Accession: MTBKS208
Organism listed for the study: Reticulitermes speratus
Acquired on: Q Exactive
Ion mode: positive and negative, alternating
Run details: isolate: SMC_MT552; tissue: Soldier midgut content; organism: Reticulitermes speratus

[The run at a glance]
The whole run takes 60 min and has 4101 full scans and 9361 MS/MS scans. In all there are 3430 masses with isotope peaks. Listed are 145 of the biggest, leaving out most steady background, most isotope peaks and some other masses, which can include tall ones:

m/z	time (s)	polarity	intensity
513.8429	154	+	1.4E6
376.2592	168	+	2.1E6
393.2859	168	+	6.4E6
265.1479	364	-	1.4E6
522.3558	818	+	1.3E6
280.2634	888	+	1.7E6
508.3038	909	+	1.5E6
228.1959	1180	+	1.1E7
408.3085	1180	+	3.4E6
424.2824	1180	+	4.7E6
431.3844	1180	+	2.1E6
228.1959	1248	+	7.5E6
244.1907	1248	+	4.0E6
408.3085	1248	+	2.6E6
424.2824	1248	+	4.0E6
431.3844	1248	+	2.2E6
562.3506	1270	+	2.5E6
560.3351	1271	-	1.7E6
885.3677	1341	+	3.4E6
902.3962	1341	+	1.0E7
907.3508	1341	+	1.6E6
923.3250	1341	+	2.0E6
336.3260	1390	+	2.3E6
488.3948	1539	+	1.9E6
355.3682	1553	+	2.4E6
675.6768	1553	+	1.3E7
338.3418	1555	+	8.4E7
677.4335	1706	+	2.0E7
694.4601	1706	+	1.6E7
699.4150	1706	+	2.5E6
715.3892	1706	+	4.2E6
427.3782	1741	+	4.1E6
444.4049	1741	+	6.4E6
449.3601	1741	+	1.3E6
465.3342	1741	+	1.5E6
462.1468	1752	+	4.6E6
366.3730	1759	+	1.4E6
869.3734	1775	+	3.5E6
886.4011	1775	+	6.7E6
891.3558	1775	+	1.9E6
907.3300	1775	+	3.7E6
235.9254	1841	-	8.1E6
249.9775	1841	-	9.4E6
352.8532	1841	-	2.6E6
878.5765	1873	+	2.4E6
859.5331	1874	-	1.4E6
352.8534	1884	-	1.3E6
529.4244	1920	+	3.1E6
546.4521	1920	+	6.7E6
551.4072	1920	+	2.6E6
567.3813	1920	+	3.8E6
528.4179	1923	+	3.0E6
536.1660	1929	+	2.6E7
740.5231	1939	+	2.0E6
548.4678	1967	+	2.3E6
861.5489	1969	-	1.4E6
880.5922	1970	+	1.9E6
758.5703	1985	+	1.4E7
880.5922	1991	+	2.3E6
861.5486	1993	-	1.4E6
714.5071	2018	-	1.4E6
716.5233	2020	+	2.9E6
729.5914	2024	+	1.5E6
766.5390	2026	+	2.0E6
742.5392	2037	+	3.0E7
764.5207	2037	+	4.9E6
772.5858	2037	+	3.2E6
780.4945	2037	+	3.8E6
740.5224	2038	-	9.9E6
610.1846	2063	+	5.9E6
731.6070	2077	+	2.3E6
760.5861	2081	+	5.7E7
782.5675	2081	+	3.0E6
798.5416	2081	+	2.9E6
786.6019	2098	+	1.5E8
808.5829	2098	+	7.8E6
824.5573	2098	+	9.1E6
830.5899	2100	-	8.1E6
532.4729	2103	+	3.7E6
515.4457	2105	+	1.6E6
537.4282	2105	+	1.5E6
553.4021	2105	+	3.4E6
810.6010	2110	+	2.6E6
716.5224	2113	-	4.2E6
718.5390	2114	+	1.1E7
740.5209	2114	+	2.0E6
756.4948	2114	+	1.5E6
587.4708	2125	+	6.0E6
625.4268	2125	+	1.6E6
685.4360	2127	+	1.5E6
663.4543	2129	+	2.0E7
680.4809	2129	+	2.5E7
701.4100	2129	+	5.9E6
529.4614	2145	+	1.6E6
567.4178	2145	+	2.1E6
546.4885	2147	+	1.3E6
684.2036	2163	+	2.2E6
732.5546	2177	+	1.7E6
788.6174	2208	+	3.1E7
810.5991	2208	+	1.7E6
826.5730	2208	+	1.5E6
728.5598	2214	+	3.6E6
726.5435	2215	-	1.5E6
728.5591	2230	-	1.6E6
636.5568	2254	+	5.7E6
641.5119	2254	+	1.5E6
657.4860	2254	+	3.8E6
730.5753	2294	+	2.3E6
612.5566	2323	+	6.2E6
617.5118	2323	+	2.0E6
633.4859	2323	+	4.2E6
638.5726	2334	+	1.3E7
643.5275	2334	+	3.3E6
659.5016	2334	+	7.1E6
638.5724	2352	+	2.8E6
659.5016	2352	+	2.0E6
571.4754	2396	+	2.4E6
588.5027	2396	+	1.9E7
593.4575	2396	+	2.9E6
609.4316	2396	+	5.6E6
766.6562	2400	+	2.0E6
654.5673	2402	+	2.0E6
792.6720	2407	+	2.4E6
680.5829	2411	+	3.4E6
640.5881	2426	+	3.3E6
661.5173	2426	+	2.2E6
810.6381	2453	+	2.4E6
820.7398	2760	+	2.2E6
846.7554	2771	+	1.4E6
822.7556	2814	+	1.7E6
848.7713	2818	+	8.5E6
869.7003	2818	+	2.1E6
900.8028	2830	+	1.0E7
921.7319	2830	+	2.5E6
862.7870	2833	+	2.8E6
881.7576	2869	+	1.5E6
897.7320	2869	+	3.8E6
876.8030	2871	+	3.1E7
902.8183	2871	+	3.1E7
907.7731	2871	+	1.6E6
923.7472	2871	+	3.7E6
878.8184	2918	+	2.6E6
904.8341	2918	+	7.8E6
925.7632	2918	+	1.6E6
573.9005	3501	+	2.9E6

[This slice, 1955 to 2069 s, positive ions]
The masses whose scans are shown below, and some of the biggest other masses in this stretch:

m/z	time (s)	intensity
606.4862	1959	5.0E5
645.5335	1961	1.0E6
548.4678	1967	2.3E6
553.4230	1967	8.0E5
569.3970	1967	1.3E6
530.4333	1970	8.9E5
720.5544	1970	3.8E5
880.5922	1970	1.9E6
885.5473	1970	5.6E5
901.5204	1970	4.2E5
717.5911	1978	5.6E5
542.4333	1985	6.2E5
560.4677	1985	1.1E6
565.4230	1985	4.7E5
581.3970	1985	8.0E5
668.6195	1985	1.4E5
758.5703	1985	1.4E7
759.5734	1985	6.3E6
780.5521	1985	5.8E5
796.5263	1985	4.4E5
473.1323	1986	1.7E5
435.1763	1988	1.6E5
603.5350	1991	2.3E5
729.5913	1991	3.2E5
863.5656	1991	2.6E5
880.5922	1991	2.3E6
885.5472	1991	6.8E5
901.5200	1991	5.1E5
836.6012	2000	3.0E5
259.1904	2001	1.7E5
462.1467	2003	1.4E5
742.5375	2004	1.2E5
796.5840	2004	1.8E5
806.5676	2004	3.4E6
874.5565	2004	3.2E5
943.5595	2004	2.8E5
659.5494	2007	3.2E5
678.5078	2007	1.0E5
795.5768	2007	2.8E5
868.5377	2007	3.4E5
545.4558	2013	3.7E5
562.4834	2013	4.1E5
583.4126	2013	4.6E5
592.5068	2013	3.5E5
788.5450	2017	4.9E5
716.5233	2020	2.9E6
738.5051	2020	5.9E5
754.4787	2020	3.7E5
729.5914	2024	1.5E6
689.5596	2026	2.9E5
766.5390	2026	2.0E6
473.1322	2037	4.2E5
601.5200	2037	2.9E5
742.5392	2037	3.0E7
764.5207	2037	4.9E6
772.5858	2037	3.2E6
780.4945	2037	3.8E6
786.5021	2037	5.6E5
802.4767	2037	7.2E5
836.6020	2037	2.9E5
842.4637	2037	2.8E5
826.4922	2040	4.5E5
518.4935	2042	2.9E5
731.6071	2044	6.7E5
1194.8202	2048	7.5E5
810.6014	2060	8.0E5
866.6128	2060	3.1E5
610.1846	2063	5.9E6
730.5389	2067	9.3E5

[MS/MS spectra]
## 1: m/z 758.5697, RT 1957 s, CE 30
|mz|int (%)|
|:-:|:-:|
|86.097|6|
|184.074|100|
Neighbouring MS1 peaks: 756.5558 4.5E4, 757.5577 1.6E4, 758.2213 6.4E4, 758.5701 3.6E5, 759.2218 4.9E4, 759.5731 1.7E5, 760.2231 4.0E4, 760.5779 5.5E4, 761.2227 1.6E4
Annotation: phosphatidylcholine; PC 34:2; C42H80NO8P; [M+H]+. Sum composition; the individual chains are not resolved.
Peak formulas, by exact mass:
- m/z 86.097 C5H12N+
- m/z 184.074 C5H15NO4P+

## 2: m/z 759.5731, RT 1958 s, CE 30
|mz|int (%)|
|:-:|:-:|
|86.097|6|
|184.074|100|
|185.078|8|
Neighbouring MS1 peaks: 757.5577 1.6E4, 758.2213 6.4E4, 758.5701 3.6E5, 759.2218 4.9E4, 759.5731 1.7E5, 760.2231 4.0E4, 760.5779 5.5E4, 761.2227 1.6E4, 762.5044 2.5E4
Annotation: Tentatively the lipid PC 34:2 (C42H80NO8P, [M+H]+). What was isolated is the M+1 isotope of that ion.

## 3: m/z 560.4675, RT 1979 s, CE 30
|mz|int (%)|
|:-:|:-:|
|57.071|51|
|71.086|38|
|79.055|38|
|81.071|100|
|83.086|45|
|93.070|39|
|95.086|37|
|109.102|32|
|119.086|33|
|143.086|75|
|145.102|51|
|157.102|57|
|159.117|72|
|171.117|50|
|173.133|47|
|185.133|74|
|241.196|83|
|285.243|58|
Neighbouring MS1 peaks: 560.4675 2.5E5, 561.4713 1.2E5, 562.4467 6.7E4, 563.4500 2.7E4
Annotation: Tentative composition C35H62NO4+.
Peak formulas, by exact mass:
- m/z 57.071 C4H9+
- m/z 71.086 C5H11+
- m/z 79.055 C6H7+
- m/z 81.071 C6H9+
- m/z 83.086 C6H11+
- m/z 93.070 C7H9+
- m/z 95.086 C7H11+
- m/z 109.102 C8H13+
- m/z 119.086 C9H11+
- m/z 143.086 C11H11+
- m/z 145.102 C11H13+
- m/z 157.102 C12H13+
- m/z 159.117 C12H15+
- m/z 171.117 C13H15+
- m/z 173.133 C13H17+
- m/z 185.133 C14H17+
- m/z 241.196 C18H25+
- m/z 285.243 C17H33O3+

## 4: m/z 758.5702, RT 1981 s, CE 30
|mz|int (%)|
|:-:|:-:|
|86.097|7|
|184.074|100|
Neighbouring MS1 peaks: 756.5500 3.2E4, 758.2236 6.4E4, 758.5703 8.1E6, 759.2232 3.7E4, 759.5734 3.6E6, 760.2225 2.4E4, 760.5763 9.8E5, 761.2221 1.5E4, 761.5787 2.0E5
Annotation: [M+H]+ of PC 34:2, C42H80NO8P (rule-based lipid annotation). Sum composition; the individual chains are not resolved.
Peak formulas, by exact mass:
- m/z 86.097 C5H12N+
- m/z 184.074 C5H15NO4P+

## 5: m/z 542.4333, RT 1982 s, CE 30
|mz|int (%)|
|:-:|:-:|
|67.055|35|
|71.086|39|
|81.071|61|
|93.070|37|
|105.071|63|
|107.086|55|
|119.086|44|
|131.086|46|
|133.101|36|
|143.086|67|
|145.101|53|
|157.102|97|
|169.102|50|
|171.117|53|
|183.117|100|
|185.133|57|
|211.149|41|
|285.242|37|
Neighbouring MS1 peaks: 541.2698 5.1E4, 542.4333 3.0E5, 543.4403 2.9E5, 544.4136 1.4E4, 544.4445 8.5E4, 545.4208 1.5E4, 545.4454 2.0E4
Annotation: Formula: undetermined. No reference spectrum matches.

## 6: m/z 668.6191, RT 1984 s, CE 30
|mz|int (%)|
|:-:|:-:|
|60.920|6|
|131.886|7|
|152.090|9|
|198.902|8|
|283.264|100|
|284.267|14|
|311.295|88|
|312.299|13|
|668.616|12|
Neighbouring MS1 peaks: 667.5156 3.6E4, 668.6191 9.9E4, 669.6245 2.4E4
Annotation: Tentative composition C41H82NO5+.
Peak formulas, by exact mass:
- m/z 283.264 C18H35O2+
- m/z 311.295 C20H39O2+
- m/z 668.616 precursor

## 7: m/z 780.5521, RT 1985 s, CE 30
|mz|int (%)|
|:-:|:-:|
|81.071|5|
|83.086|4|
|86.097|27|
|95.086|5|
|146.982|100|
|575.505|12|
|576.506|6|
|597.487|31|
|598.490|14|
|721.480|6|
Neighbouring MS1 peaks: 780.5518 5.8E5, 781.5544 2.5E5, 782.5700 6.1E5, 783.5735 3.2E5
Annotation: This mass peaks at the same time as that of scan 1, and the two masses fit one molecule, C42H80NO8P, as [M+H]+ there and [M+Na]+ here. The ion is then C42H80NNaO8P+.
Peak formulas, by exact mass:
- m/z 81.071 C6H9+
- m/z 83.086 C6H11+
- m/z 86.097 C5H12N+
- m/z 95.086 C7H11+
- m/z 146.982 C2H5NaO4P+
- m/z 575.505 C37H67O4+
- m/z 721.480 C39H71NaO8P+ loss of C3H9N

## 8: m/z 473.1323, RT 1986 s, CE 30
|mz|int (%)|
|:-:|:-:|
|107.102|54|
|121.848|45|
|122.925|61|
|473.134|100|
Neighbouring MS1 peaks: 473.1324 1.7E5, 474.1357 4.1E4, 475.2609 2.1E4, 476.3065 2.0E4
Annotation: Tentative composition C21H26KN2O8+. Another ion of the same compound would help confirm this. Much of the strong signal is not assigned to this ion.

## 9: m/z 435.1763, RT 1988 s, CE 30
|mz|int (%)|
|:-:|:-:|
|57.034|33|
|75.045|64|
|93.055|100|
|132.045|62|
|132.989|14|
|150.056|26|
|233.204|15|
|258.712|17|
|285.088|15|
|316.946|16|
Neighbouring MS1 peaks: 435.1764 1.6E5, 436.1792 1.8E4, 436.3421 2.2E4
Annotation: Tentative composition C21H27N2O8+.
Peak formulas, by exact mass:
- m/z 57.034 C3H5O+
- m/z 75.045 C3H7O2+
- m/z 93.055 C3H9O3+
- m/z 132.045 C8H6NO+
- m/z 132.989 C2HN2O5+
- m/z 150.056 C8H8NO2+
- m/z 285.088 C15H13N2O4+ loss of C6H14O4
Candidates for C21H26N2O8 [M+H]+, with the chance of each:
- O=C(Nc1ccc(Cc2ccc(NC(=O)OCC(O)CO)cc2)cc1)OCC(O)CO (in silico): 18%
- other: 82%

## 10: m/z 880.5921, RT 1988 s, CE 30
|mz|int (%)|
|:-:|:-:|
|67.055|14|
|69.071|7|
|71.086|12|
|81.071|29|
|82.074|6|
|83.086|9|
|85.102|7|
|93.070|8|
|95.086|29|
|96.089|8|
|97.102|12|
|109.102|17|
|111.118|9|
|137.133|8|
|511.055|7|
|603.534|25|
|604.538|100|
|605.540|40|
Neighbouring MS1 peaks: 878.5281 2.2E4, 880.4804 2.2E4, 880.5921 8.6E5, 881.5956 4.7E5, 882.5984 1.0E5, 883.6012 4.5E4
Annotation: The ion is C45H87NO13P+. Likely class: Glycerophospholipids.
Peak formulas, by exact mass:
- m/z 67.055 C5H7+
- m/z 69.071 C5H9+
- m/z 71.086 C5H11+
- m/z 81.071 C6H9+
- m/z 83.086 C6H11+
- m/z 85.102 C6H13+
- m/z 93.070 C7H9+
- m/z 95.086 C7H11+
- m/z 97.102 C7H13+
- m/z 109.102 C8H13+
- m/z 111.118 C8H15+
- m/z 137.133 C10H17+

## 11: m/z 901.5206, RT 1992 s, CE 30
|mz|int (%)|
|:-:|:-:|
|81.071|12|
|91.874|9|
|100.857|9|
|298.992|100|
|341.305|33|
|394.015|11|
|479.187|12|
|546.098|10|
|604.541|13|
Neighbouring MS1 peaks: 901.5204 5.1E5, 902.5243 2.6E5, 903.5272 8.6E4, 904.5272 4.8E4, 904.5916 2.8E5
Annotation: Appears at about the same time as scan 10, and the two masses fit one molecule, C45H83O13P, as [M+NH4]+ there and [M+K]+ here. That would make the ion C45H83KO13P+.

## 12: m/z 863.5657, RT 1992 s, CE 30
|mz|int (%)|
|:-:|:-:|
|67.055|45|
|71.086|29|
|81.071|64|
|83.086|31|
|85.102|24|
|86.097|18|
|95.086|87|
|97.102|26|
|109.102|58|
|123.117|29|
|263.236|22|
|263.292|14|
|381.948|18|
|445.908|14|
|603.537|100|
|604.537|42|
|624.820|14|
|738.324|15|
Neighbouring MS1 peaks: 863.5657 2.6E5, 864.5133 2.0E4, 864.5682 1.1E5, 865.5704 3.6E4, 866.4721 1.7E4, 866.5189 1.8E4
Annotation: Appears at about the same time as scan 10, and together they fit one molecule, C45H83O13P, as [M+NH4]+ there and [M+H]+ here. From this scan alone: Formula: undetermined. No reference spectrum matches.

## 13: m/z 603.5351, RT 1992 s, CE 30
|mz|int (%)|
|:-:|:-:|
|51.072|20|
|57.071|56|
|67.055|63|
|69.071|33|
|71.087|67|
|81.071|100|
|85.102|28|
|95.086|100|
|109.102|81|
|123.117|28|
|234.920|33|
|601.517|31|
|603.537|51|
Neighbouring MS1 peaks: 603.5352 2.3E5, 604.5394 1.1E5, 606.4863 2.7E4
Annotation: Tentative composition C39H71O4+.
Peak formulas, by exact mass:
- m/z 57.071 C4H9+
- m/z 67.055 C5H7+
- m/z 69.071 C5H9+
- m/z 71.087 C5H11+
- m/z 81.071 C6H9+
- m/z 85.102 C6H13+
- m/z 95.086 C7H11+
- m/z 109.102 C8H13+
- m/z 123.117 C9H15+
- m/z 603.537 precursor

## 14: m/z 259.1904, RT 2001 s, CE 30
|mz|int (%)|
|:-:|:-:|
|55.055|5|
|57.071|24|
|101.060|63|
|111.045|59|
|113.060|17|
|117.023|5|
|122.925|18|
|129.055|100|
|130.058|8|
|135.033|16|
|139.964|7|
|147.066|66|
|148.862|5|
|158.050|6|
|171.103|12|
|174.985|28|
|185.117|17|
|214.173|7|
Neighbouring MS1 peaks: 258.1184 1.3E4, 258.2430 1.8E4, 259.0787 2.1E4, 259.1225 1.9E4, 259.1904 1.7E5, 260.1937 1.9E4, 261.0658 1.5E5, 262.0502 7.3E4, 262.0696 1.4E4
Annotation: [M+H]+ of C14H26O4; best candidate, uncertain: dibutyladipate, CCCCOC(=O)CCCCC(=O)OCCCC. Likely class: Fatty Acyls.
Peak formulas, by exact mass:
- m/z 55.055 C4H7+
- m/z 57.071 C4H9+
- m/z 101.060 C5H9O2+ loss of C9H18O2
- m/z 111.045 C6H7O2+
- m/z 113.060 C6H9O2+ loss of C8H18O2
- m/z 129.055 C6H9O3+ loss of C8H18O
- m/z 147.066 C6H11O4+ loss of C8H16
- m/z 171.103 C9H15O3+ loss of C5H12O
- m/z 185.117 C10H17O3+ loss of C4H10O
Candidates for C14H26O4 [M+H]+, with the chance of each:
- dibutyladipate, CCCCOC(=O)CCCCC(=O)OCCCC: 55%
- Diisobutyl adipate, CC(C)COC(=O)CCCCC(=O)OCC(C)C: 19%
- other: 26%

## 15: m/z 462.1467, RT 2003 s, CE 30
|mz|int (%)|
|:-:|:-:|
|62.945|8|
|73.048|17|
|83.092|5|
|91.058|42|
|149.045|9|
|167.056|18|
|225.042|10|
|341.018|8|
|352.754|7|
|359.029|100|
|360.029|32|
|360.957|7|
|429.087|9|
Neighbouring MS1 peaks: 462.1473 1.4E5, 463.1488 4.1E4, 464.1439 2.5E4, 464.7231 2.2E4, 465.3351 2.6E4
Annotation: Likely siloxane background ion.

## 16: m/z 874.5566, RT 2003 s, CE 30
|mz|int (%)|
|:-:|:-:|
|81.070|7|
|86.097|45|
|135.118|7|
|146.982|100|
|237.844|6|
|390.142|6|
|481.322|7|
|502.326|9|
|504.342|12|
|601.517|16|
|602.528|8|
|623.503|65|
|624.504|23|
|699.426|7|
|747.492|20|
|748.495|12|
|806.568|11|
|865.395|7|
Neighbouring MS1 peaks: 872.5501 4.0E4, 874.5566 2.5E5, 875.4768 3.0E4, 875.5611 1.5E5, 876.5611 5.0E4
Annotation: Formula: undetermined. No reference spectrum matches.

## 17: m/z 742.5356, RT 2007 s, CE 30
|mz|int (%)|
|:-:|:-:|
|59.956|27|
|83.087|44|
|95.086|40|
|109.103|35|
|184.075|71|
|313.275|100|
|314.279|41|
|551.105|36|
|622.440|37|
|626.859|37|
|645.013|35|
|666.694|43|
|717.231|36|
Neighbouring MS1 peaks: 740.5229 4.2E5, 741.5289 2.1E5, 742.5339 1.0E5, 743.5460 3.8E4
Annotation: The ion is C39H78NNaO8P+. Another ion of the same compound would help confirm this.

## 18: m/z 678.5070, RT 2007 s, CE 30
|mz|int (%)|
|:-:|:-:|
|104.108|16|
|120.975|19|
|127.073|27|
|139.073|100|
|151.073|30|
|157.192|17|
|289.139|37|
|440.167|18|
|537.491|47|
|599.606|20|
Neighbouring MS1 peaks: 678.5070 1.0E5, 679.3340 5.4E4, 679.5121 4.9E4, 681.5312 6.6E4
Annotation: Fragments are those of a phosphatidylethanolamine. Mass fits PE 31:0, C36H72NO8P, as [M+H]+. Sum composition; the individual chains are not resolved.

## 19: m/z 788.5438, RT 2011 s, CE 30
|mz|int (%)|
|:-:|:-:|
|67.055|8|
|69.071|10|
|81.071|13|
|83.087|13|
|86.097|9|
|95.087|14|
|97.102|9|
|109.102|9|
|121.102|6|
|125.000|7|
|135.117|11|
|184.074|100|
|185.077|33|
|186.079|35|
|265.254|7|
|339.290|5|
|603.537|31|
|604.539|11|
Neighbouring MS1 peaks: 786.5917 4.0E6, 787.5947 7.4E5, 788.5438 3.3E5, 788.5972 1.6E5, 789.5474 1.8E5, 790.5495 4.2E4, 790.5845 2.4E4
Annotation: Fragments are those of a phosphatidylserine. Mass fits PS 36:2, C42H78NO10P, as [M+H]+. Sum composition; the individual chains are not resolved.
Peak formulas, by exact mass:
- m/z 67.055 C5H7+
- m/z 69.071 C5H9+
- m/z 81.071 C6H9+
- m/z 83.087 C6H11+
- m/z 95.087 C7H11+
- m/z 97.102 C7H13+
- m/z 109.102 C8H13+
- m/z 121.102 C9H13+
- m/z 135.117 C10H15+
- m/z 265.254 C18H33O+
- m/z 339.290 C21H39O3+
- m/z 603.537 C39H71O4+ loss of C3H8NO6P

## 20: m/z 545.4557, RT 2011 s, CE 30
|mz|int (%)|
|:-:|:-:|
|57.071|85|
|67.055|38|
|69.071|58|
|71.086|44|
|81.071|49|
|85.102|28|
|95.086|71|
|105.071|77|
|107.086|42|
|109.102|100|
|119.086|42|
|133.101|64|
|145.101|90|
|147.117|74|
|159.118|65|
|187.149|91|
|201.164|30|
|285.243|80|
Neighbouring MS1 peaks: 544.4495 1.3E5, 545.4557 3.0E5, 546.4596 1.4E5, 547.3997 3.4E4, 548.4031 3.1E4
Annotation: Formula candidates: C35H61O4+, score 0.80. If right, neutral C35H60O4, [M+H]+. Assuming C35H61O4+: assigned product ions: 285.243 C17H33O3+, 201.164 C15H21+, 187.149 C14H19+, 159.118 C12H15+, 147.117 C11H15+, 145.101 C11H13+, 133.101 C10H13+, 119.086 C9H11+, 109.102 C8H13+, 107.086 C8H11+, 105.071 C8H9+, 95.086 C7H11+, 85.102 C6H13+, 81.071 C6H9+, 71.086 C5H11+, 69.071 C5H9+, 67.055 C5H7+, 57.071 C4H9+. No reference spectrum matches.

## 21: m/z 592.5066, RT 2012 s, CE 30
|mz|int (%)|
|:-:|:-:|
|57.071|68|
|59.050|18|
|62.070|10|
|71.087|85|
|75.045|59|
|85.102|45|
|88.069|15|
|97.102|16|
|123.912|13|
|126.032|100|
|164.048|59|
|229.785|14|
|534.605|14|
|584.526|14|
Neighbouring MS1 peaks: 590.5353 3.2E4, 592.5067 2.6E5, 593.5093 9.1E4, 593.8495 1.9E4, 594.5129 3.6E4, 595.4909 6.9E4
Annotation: Formula: undetermined. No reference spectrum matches.

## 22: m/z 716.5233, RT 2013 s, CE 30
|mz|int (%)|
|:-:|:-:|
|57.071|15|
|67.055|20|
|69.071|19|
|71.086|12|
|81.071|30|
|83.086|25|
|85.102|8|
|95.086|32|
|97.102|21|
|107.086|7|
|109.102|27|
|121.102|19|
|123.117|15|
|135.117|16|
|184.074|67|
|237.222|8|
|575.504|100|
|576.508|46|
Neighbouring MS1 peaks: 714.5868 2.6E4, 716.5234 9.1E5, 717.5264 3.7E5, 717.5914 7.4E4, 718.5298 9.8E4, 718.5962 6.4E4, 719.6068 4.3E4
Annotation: The ion is C39H75NO8P+. Likely class: Glycerophospholipids.
Peak formulas, by exact mass:
- m/z 57.071 C4H9+
- m/z 67.055 C5H7+
- m/z 69.071 C5H9+
- m/z 71.086 C5H11+
- m/z 81.071 C6H9+
- m/z 83.086 C6H11+
- m/z 85.102 C6H13+
- m/z 95.086 C7H11+
- m/z 97.102 C7H13+
- m/z 107.086 C8H11+
- m/z 109.102 C8H13+
- m/z 121.102 C9H13+
- m/z 123.117 C9H15+
- m/z 135.117 C10H15+
- m/z 184.074 C5H15NO4P+
- m/z 237.222 C16H29O+
- m/z 575.504 C37H67O4+ loss of C2H8NO4P

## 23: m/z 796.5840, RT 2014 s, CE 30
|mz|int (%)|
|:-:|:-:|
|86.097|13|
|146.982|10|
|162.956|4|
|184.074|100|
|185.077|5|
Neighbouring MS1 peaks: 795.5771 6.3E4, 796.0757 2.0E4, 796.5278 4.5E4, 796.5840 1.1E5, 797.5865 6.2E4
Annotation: Tentative composition C45H83NO8P+.
Peak formulas, by exact mass:
- m/z 86.097 C5H12N+
- m/z 184.074 C5H15NO4P+

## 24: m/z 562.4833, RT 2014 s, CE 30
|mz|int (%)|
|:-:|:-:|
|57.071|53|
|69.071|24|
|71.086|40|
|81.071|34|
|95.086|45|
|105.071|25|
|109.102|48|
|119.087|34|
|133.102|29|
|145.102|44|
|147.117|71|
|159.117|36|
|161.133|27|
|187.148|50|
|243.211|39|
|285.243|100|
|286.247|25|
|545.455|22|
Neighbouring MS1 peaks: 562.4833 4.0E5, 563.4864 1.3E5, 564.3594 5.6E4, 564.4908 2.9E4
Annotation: Tentative composition C35H64NO4+.
Peak formulas, by exact mass:
- m/z 57.071 C4H9+
- m/z 69.071 C5H9+
- m/z 71.086 C5H11+
- m/z 81.071 C6H9+
- m/z 95.086 C7H11+
- m/z 105.071 C8H9+
- m/z 109.102 C8H13+
- m/z 119.087 C9H11+
- m/z 133.102 C10H13+
- m/z 145.102 C11H13+
- m/z 147.117 C11H15+
- m/z 159.117 C12H15+
- m/z 161.133 C12H17+
- m/z 187.148 C14H19+
- m/z 243.211 C18H27+
- m/z 285.243 C17H33O3+

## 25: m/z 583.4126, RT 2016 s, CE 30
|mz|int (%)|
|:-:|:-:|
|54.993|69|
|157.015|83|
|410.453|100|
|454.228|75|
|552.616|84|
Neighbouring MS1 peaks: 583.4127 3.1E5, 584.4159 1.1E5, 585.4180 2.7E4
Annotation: Elutes with scan 24, and the two masses fit one molecule, C35H60O4, as [M+NH4]+ there and [M+K]+ here. So this ion is probably C35H60KO4+.

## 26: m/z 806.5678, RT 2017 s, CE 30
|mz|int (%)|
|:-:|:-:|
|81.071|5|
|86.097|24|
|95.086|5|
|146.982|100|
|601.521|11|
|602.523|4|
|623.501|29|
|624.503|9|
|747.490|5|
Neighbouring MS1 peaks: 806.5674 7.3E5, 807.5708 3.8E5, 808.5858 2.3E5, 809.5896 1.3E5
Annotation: C44H82NNaO8P+; most likely C44H82NO8P as [M+Na]+. No structure assigned. Likely class: Glycerophospholipids.
Peak formulas, by exact mass:
- m/z 81.071 C6H9+
- m/z 86.097 C5H12N+
- m/z 95.086 C7H11+
- m/z 146.982 C2H5NaO4P+
- m/z 601.521 C39H69O4+

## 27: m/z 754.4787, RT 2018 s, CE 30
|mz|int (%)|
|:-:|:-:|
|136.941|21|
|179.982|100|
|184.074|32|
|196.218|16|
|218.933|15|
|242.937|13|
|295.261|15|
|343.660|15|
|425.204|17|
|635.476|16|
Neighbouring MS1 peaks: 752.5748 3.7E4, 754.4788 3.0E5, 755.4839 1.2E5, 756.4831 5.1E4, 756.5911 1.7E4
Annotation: Appears at about the same time as scan 22, and together they fit one molecule, C39H74NO8P, as [M+H]+ there and [M+K]+ here. Likely the lipid PE 34:2 (C39H74NO8P, [M+K]+). Another ion of the same compound would help confirm this.
Peak formulas, by exact mass:
- m/z 179.982 C2H8KNO4P+

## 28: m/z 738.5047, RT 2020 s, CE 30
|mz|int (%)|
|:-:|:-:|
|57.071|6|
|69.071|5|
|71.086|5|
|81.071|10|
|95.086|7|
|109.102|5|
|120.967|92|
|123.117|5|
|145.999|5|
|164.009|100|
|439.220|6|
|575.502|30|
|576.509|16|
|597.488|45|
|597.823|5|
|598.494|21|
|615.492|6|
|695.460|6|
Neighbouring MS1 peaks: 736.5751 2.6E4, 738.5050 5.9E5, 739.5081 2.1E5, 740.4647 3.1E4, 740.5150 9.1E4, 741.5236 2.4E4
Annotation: Elutes with scan 27, and the two masses fit one molecule, C39H74NO8P, as [M+K]+ there and [M+Na]+ here. The ion is then C39H74NNaO8P+.
Peak formulas, by exact mass:
- m/z 57.071 C4H9+
- m/z 69.071 C5H9+
- m/z 71.086 C5H11+
- m/z 81.071 C6H9+
- m/z 95.086 C7H11+
- m/z 109.102 C8H13+
- m/z 123.117 C9H15+
- m/z 164.009 C2H8NNaO4P+
- m/z 575.502 C35H68NaO4+ loss of C4H6NO4P

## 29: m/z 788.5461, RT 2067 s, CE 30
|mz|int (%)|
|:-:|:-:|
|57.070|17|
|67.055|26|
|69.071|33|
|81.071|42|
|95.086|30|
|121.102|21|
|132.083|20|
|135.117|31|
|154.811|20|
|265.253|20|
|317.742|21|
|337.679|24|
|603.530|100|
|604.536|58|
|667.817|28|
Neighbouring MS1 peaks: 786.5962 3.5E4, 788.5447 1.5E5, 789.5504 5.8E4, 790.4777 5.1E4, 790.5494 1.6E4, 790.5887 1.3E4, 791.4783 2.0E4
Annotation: The ion is C42H79NO10P+. Likely class: Glycerophospholipids. This scan alone may not settle the call.
Peak formulas, by exact mass:
- m/z 57.070 C4H9+
- m/z 67.055 C5H7+
- m/z 69.071 C5H9+
- m/z 81.071 C6H9+
- m/z 95.086 C7H11+
- m/z 121.102 C9H13+
- m/z 135.117 C10H15+
- m/z 265.253 C18H33O+

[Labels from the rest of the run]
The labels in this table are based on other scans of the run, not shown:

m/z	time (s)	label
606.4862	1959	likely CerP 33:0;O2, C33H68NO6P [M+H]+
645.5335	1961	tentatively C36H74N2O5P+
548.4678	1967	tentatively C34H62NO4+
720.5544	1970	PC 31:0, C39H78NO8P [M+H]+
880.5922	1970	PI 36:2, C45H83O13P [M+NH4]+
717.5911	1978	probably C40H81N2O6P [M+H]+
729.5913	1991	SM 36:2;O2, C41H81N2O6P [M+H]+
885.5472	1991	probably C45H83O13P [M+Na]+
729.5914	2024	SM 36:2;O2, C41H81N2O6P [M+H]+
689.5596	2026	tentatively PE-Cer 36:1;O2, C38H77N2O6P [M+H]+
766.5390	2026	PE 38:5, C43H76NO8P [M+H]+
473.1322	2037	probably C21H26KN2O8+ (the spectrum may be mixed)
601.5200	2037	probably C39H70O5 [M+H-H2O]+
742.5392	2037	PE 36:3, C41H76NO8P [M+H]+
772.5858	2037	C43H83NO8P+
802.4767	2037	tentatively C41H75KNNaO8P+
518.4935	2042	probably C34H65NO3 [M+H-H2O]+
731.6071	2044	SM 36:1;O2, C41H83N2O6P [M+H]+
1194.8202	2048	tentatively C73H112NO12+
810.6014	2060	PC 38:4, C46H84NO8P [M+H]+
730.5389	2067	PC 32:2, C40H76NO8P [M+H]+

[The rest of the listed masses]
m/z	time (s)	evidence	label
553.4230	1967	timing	probably [M+Na]+ of the molecule that gives 548.4678 (tentatively C34H58O4)
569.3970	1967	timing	probably [M+K]+ of the molecule that gives 548.4678 (tentatively C34H58O4)
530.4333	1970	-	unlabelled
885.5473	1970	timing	probably [M+Na]+ of the molecule that gives 880.5922 (PI 36:2)
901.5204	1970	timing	probably [M+K]+ of the molecule that gives 880.5922 (PI 36:2)
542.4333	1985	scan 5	unlabelled
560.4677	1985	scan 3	tentatively C35H62NO4+, which with 565.4230 and 581.3970 fits [M+NH4]+ of C35H58O4
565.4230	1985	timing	probably [M+Na]+ of the molecule that gives 560.4677 (tentatively C35H58O4)
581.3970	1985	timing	probably [M+K]+ of the molecule that gives 560.4677 (tentatively C35H58O4)
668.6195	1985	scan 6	tentatively C41H82NO5+
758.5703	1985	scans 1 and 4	PC 34:2, C42H80NO8P [M+H]+
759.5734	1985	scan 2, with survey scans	probably an isotope peak of 758.5703
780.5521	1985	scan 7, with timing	probably [M+Na]+ of the molecule that gives 758.5703 (PC 34:2)
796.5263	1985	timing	probably [M+K]+ of the molecule that gives 758.5703 (PC 34:2)
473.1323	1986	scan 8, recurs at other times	tentatively C21H26KN2O8+ (the spectrum may be mixed) (perhaps background, or a peak's tail)
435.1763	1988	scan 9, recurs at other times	tentatively C21H27N2O8+ (perhaps background, or a peak's tail)
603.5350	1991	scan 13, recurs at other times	tentatively C39H71O4+ (perhaps background, or a peak's tail)
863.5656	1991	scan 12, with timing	probably [M+H]+ of the molecule that gives 885.5472 (C45H83O13P)
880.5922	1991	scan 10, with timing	probably [M+NH4]+ of the molecule that gives 885.5472 (C45H83O13P)
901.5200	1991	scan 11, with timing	probably [M+K]+ of the molecule that gives 885.5472 (C45H83O13P)
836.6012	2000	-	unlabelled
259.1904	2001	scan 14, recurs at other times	tentatively dibutyladipate, C14H26O4 [M+H]+, usually a lab contaminant (perhaps background, or a peak's tail)
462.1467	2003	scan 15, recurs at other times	probably a siloxane background ion (perhaps background, or a peak's tail)
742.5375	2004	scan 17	probably C39H78NNaO8P+
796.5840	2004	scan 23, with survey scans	probably an isotope peak of 795.5768, and not the ion that its scan alone suggests
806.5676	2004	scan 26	probably C44H82NO8P [M+Na]+
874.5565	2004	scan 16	unlabelled
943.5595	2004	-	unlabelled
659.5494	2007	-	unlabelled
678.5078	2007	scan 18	PE 31:0, C36H72NO8P [M+H]+
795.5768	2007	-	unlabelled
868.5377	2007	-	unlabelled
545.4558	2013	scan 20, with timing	probably [M+H]+ of the molecule that gives 583.4126 (C35H60O4)
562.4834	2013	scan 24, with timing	probably [M+NH4]+ of the molecule that gives 583.4126 (C35H60O4)
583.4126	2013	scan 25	probably C35H60KO4+ (the spectrum may be mixed), which with 545.4558 and 562.4834 fits [M+K]+ of C35H60O4
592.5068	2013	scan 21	unlabelled
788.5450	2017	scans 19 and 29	PS 36:2, C42H78NO10P [M+H]+
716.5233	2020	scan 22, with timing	probably [M+H]+ of the molecule that gives 754.4787 (likely PE 34:2)
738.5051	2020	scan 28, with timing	probably [M+Na]+ of the molecule that gives 754.4787 (likely PE 34:2)
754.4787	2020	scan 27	likely PE 34:2, C39H74NO8P [M+K]+
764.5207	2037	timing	probably [M+Na]+ of the molecule that gives 742.5392 (PE 36:3)
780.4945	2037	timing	probably [M+K]+ of the molecule that gives 742.5392 (PE 36:3)
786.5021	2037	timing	probably [M+2Na-H]+ of the molecule that gives 742.5392 (PE 36:3)
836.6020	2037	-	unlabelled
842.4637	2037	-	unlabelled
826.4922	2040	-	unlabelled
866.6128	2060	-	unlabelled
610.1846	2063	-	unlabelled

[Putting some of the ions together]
- At 1967 s, 3 masses probably come from one molecule, C34H58O4: 548.4678 [M+NH4]+, 553.4230 [M+Na]+ and 569.3970 [M+K]+.
- At 1970 s, 3 masses probably come from one molecule, PI 36:2 (C45H83O13P): 880.5922 [M+NH4]+, 885.5473 [M+Na]+ and 901.5204 [M+K]+.
- At 1985 s, 3 masses probably come from one molecule, PC 34:2 (C42H80NO8P): 758.5703 [M+H]+, 780.5521 [M+Na]+ and 796.5263 [M+K]+.
- At 1985 s, 3 masses probably come from one molecule, C35H58O4: 560.4677 [M+NH4]+, 565.4230 [M+Na]+ and 581.3970 [M+K]+.
- At 1991 s, 4 masses probably come from one molecule, C45H83O13P: 885.5472 [M+Na]+, 863.5656 [M+H]+, 880.5922 [M+NH4]+ and 901.5200 [M+K]+.
- At 2013 s, 3 masses probably come from one molecule, C35H60O4: 583.4126 [M+K]+, 545.4558 [M+H]+ and 562.4834 [M+NH4]+.
- At 2020 s, 3 masses probably come from one molecule, likely PE 34:2 (C39H74NO8P): 754.4787 [M+K]+, 716.5233 [M+H]+ and 738.5051 [M+Na]+.
- At 2037 s, 4 masses probably come from one molecule, PE 36:3 (C41H76NO8P): 742.5392 [M+H]+, 764.5207 [M+Na]+, 780.4945 [M+K]+ and 786.5021 [M+2Na-H]+.